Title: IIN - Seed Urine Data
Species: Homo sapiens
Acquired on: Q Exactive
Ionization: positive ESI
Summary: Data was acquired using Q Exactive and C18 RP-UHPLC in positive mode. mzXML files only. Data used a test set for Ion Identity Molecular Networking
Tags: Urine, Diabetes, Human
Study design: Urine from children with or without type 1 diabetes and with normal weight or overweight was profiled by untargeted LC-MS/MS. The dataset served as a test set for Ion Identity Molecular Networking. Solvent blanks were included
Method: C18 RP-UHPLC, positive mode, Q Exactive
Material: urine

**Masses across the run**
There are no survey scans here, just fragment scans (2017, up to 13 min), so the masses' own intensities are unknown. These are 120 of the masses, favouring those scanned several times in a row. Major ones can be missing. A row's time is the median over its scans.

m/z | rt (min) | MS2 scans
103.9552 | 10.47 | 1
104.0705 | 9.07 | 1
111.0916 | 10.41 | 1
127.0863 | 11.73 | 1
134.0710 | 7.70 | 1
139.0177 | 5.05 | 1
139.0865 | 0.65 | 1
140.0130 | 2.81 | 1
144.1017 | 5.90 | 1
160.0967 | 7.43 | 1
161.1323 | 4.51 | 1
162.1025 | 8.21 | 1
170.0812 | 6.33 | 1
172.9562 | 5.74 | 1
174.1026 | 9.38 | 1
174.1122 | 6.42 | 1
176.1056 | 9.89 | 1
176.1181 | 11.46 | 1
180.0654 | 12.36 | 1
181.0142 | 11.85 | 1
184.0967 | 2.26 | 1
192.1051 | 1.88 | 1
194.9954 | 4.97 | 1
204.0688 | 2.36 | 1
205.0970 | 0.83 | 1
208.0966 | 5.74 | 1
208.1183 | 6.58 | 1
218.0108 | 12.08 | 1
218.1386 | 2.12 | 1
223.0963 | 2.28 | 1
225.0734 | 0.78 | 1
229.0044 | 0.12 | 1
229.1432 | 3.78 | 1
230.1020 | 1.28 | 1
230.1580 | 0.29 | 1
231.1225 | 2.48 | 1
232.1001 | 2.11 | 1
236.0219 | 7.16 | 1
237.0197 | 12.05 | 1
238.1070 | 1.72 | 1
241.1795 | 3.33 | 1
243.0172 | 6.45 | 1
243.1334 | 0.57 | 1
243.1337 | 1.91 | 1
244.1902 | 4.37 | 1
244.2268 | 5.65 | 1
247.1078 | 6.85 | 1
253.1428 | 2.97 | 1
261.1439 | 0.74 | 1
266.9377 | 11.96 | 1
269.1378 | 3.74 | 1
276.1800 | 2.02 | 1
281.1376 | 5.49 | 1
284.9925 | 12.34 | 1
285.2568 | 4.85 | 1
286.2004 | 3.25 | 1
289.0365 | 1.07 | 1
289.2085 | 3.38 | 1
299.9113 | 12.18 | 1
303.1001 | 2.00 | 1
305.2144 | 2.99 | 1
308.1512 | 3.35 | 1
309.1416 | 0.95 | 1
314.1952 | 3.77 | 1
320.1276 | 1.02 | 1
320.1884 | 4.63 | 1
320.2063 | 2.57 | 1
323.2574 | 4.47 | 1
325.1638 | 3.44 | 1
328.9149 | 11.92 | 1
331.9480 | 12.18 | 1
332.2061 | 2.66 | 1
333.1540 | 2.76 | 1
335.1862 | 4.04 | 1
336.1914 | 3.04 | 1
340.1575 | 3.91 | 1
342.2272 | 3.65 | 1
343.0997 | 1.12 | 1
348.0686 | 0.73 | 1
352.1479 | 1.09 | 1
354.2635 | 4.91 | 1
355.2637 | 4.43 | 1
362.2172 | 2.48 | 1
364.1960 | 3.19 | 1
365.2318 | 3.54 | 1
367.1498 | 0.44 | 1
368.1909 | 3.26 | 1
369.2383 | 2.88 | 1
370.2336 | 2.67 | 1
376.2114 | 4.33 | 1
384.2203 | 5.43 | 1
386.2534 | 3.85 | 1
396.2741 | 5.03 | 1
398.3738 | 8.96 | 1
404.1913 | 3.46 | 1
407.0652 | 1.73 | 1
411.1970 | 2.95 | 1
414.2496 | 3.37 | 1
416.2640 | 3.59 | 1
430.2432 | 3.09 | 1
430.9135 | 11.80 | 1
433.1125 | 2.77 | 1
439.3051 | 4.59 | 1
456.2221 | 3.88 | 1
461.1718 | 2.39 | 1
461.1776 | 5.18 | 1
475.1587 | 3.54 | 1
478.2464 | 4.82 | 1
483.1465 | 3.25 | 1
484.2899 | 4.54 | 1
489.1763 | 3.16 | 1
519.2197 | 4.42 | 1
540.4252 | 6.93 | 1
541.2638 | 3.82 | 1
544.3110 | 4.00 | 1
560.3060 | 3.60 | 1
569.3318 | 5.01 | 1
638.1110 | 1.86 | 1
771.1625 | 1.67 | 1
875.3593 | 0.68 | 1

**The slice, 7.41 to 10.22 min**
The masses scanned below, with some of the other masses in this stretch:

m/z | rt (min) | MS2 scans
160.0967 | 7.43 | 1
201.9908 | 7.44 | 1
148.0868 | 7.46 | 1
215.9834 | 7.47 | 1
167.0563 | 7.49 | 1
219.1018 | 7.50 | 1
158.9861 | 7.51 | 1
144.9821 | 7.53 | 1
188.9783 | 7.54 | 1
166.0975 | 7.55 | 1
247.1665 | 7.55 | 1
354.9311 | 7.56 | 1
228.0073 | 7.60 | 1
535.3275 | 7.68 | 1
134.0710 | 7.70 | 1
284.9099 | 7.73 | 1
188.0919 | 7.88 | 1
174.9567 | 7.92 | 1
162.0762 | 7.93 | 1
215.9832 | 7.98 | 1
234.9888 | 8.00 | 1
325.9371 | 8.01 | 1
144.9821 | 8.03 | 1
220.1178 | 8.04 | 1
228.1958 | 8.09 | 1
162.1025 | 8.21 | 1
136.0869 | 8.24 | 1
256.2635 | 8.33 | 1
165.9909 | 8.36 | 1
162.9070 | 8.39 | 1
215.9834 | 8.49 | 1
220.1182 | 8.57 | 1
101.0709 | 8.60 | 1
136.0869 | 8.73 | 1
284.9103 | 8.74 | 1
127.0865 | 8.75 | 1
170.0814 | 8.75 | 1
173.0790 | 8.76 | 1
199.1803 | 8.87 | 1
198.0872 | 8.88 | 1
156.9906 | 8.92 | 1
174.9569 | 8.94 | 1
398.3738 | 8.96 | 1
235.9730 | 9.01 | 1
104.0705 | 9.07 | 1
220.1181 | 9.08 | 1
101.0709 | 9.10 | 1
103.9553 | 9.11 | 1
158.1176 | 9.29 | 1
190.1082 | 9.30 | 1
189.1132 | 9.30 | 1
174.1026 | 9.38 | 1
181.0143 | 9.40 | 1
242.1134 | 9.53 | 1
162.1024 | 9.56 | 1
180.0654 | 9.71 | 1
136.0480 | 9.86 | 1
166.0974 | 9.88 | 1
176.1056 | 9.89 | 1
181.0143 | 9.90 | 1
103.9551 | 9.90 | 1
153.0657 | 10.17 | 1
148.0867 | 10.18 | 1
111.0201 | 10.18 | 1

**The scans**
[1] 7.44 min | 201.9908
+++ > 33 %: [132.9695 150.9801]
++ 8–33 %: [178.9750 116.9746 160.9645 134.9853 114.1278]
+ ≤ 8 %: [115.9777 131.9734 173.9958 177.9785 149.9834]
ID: Likely inorganic or metal-containing ion. Estimated probability 0.80.

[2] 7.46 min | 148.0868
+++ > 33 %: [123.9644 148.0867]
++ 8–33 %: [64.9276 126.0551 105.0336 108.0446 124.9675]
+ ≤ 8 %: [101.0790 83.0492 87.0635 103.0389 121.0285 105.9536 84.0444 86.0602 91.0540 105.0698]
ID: Ion formula C8H10N3+; adduct and structure open. Another ion of the same compound would help confirm this. Some main peaks are unassigned, so the spectrum may be mixed.

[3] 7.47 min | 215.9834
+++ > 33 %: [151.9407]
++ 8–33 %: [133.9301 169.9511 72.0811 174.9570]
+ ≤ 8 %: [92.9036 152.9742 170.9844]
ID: Likely inorganic or metal-containing ion. Estimated probability 0.80.

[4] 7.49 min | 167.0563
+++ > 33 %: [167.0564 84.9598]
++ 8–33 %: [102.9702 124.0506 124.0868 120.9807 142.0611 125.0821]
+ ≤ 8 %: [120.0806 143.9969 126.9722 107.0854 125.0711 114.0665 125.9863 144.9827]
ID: Likely formula C6H6N4O2 ([M+H]+, ion C6H7N4O2+). Some main peaks are unassigned, so the spectrum may be mixed.

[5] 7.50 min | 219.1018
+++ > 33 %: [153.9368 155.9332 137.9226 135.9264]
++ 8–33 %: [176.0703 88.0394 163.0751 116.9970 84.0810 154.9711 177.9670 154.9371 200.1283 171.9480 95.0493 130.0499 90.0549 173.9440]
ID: Small ions: 95.0493 C6H7O+, 84.0810 C5H10N+. Possible markers: 84.0810 (lysine or pipecolate immonium). No confident formula. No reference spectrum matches.

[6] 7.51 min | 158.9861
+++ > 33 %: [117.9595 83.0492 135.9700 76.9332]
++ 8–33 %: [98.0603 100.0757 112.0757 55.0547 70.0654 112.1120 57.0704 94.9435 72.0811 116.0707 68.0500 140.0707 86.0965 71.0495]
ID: Likely inorganic or metal-containing ion. A better scan would help confirm this. Estimated probability 0.76.

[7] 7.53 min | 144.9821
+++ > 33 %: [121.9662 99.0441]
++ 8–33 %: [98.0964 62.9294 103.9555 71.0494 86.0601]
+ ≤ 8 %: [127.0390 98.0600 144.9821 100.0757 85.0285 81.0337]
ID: Likely inorganic or metal-containing ion. A better scan would help confirm this. Estimated probability 0.78.

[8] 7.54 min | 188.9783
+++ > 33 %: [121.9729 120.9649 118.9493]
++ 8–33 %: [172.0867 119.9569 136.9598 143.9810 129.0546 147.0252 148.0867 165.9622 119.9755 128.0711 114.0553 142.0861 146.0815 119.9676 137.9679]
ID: Likely inorganic or metal-containing ion. A better scan would help confirm this. Estimated probability 0.78.

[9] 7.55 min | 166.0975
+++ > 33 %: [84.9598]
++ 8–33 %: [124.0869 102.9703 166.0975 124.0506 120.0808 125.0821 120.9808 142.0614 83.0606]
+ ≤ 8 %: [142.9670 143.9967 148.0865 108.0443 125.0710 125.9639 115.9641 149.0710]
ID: Tentative composition C8H12N3O+. Some main peaks are unassigned, so the spectrum may be mixed.

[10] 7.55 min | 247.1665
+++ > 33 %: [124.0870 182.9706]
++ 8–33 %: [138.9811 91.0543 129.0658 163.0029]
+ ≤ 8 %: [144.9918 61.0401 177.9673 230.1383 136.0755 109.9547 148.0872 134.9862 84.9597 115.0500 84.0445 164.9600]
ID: The ion at 124.0870 would be the monomer if this is a proton-bound dimer. Small ions: 129.0658 C5H9N2O2+, 124.0870 C6H10N3+. No confident formula. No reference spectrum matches.

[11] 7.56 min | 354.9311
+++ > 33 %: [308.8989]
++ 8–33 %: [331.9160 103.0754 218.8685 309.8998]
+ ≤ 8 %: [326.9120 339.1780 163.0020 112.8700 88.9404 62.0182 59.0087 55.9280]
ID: Likely inorganic or metal-containing ion. Estimated probability 0.80.

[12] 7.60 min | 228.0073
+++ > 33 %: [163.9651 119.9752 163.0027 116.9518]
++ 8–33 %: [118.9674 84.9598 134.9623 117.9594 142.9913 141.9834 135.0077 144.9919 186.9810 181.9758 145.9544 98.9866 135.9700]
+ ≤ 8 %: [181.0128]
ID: Likely inorganic or metal-containing ion. Estimated probability 0.80.

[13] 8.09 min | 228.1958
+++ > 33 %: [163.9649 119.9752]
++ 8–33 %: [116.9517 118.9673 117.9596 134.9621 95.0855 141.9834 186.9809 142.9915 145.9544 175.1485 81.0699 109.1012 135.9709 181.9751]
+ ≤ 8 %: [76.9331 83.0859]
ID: Tentative composition C13H26NO2+. Some main peaks are unassigned, so the spectrum may be mixed.

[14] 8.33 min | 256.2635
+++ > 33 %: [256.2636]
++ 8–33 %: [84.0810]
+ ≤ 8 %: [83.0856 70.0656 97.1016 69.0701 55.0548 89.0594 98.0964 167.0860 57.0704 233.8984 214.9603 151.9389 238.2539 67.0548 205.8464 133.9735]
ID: Likely formula C16H33NO ([M+H]+, ion C16H34NO+). Estimated probability 0.79.
Peak formulas, by exact mass: 256.2636 C16H34NO+ (precursor); 238.2539 C16H32N+ (loss of H2O); 98.0964 C6H12N+; 97.1016 C7H13+; 84.0810 C5H10N+; 83.0856 C6H11+; 70.0656 C4H8N+; 69.0701 C5H9+; 67.0548 C5H7+; 57.0704 C4H9+; 55.0548 C4H7+

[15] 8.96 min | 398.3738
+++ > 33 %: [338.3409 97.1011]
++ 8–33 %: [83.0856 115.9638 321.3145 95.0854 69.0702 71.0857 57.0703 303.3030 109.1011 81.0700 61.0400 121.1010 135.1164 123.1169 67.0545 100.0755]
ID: Small ions: 135.1164 C10H15+, 123.1169 C9H15+, 121.1010 C9H13+, 109.1011 C8H13+, 100.0755 C5H10NO+, 97.1011 C7H13+, 95.0854 C7H11+, 83.0856 C6H11+, 81.0700 C6H9+, 71.0857 C5H11+, 69.0702 C5H9+, 67.0545 C5H7+, 57.0703 C4H9+. Candidate ion formulas, none certain: C23H48N3O2+ 0.40. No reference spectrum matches.

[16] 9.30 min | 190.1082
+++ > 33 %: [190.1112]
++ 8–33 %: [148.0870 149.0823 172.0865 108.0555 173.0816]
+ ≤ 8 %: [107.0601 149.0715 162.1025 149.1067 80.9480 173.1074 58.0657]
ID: Losses from the precursor: NH3 to 173.0816, C5H8O4 to 58.0657. Small ions: 162.1025 C9H12N3+, 149.1067 C9H13N2+, 149.0823 C7H9N4+, 148.0870 C8H10N3+, 108.0555 C5H6N3+, 107.0601 C6H7N2+, 58.0657 C3H8N+. No confident formula. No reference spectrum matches.

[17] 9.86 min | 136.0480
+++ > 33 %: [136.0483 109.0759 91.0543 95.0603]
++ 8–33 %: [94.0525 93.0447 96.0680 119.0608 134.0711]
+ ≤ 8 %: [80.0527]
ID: No confident formula. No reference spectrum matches.

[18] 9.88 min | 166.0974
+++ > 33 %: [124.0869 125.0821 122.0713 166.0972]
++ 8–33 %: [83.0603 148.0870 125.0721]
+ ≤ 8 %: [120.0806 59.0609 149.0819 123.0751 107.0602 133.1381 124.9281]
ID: Likely formula C8H11N3O ([M+H]+, ion C8H12N3O+). Estimated probability 0.87.
Candidates for C8H11N3O [M+H]+, with the chance of each: N-[(2-methylpyrimidin-4-yl)methyl]acetamide, CC(=O)NCc1ccnc(C)n1: 0.05; CC(=O)Cc1cnc(C)nc1N (in silico): 0.05; Cc1ncc(CCC=O)c(N)n1 (in silico): 0.03; something else: 0.87
Peak formulas, by exact mass: 166.0972 C8H12N3O+ (precursor); 148.0870 C8H10N3+ (loss of H2O); 124.0869 C6H10N3+ (loss of C2H2O); 122.0713 C6H8N3+ (loss of C2H4O); 83.0603 C4H7N2+ (loss of C4H5NO); 59.0609 C2H7N2+

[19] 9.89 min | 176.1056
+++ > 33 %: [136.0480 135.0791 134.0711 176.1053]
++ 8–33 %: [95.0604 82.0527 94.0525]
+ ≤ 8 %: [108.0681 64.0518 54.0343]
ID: Small ions: 134.0711 C7H8N3+, 54.0343 C3H4N+. No confident formula. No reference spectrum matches.

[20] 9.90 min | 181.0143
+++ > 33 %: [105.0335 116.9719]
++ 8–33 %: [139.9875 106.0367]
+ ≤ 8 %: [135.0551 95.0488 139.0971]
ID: Likely inorganic or metal-containing ion. Estimated probability 0.80.

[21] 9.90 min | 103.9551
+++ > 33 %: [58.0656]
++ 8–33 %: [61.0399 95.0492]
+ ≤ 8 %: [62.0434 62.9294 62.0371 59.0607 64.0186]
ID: No confident formula. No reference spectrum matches.

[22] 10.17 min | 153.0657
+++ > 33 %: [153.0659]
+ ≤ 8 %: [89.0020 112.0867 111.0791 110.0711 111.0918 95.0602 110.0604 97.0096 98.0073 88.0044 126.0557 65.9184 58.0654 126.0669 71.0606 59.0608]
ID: Tentative composition C7H9N2O2+. A better scan would help confirm this.

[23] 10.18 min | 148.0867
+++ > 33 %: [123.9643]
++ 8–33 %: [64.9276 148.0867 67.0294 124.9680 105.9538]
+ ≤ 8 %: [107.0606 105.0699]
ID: Tentative composition C8H10N3+. Some main peaks are unassigned, so the spectrum may be mixed.

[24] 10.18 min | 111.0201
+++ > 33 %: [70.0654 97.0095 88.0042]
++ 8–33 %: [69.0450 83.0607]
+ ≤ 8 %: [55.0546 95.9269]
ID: No confident formula. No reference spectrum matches.

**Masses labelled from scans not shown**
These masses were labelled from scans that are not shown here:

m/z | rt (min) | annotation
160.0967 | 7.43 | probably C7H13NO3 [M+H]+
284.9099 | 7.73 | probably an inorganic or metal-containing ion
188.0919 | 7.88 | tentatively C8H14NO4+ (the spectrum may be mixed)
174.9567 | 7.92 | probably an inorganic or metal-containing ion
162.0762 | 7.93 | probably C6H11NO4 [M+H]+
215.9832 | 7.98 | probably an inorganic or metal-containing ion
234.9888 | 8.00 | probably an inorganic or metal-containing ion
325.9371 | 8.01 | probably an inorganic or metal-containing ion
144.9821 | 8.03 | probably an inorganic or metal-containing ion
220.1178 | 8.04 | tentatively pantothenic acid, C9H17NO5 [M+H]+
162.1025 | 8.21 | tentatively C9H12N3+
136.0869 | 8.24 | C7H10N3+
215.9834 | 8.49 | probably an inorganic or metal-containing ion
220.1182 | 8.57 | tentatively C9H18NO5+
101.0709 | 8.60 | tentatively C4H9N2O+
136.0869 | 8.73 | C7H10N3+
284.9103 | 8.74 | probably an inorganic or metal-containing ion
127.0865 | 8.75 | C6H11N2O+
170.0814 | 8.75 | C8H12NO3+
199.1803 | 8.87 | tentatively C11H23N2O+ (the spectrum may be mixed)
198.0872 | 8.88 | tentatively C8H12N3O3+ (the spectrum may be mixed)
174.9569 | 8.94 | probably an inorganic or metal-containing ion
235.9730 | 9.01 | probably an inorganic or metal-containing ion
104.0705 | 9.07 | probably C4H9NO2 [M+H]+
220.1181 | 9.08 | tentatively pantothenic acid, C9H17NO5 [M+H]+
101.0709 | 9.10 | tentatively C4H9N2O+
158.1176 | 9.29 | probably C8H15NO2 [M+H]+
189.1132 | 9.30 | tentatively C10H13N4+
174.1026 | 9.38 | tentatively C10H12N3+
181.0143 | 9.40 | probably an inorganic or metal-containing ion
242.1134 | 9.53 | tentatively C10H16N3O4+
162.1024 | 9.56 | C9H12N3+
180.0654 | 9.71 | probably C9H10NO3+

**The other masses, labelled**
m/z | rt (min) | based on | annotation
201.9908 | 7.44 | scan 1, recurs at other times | probably an inorganic or metal-containing ion (perhaps background, or a peak's tail)
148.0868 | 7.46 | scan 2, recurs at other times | probably C8H10N3+ (the spectrum may be mixed) (perhaps background, or a peak's tail)
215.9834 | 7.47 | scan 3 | probably an inorganic or metal-containing ion
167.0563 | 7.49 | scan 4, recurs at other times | probably C6H6N4O2 [M+H]+ (the spectrum may be mixed) (perhaps background, or a peak's tail)
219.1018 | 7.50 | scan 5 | not assigned
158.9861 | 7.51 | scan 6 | probably an inorganic or metal-containing ion
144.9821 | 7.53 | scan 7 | probably an inorganic or metal-containing ion
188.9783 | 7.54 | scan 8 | probably an inorganic or metal-containing ion
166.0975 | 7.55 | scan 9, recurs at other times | tentatively C8H12N3O+ (the spectrum may be mixed) (perhaps background, or a peak's tail)
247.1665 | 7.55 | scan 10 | not assigned
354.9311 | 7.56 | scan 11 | probably an inorganic or metal-containing ion
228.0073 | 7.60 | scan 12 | probably an inorganic or metal-containing ion
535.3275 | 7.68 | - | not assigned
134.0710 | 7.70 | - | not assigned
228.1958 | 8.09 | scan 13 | tentatively C13H26NO2+ (the spectrum may be mixed)
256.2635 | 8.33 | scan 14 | probably C16H33NO [M+H]+
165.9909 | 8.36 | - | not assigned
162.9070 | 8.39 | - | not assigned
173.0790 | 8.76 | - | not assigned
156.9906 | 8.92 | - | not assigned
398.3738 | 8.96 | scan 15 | not assigned
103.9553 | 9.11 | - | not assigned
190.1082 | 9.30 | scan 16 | not assigned
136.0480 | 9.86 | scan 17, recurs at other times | not assigned (perhaps background, or a peak's tail)
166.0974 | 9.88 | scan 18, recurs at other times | probably C8H11N3O [M+H]+ (perhaps background, or a peak's tail)
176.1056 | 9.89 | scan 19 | not assigned
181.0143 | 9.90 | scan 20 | probably an inorganic or metal-containing ion
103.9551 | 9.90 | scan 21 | not assigned
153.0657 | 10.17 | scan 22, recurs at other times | tentatively C7H9N2O2+ (perhaps background, or a peak's tail)
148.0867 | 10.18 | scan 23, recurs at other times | tentatively C8H10N3+ (the spectrum may be mixed) (perhaps background, or a peak's tail)
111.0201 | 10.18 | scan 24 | not assigned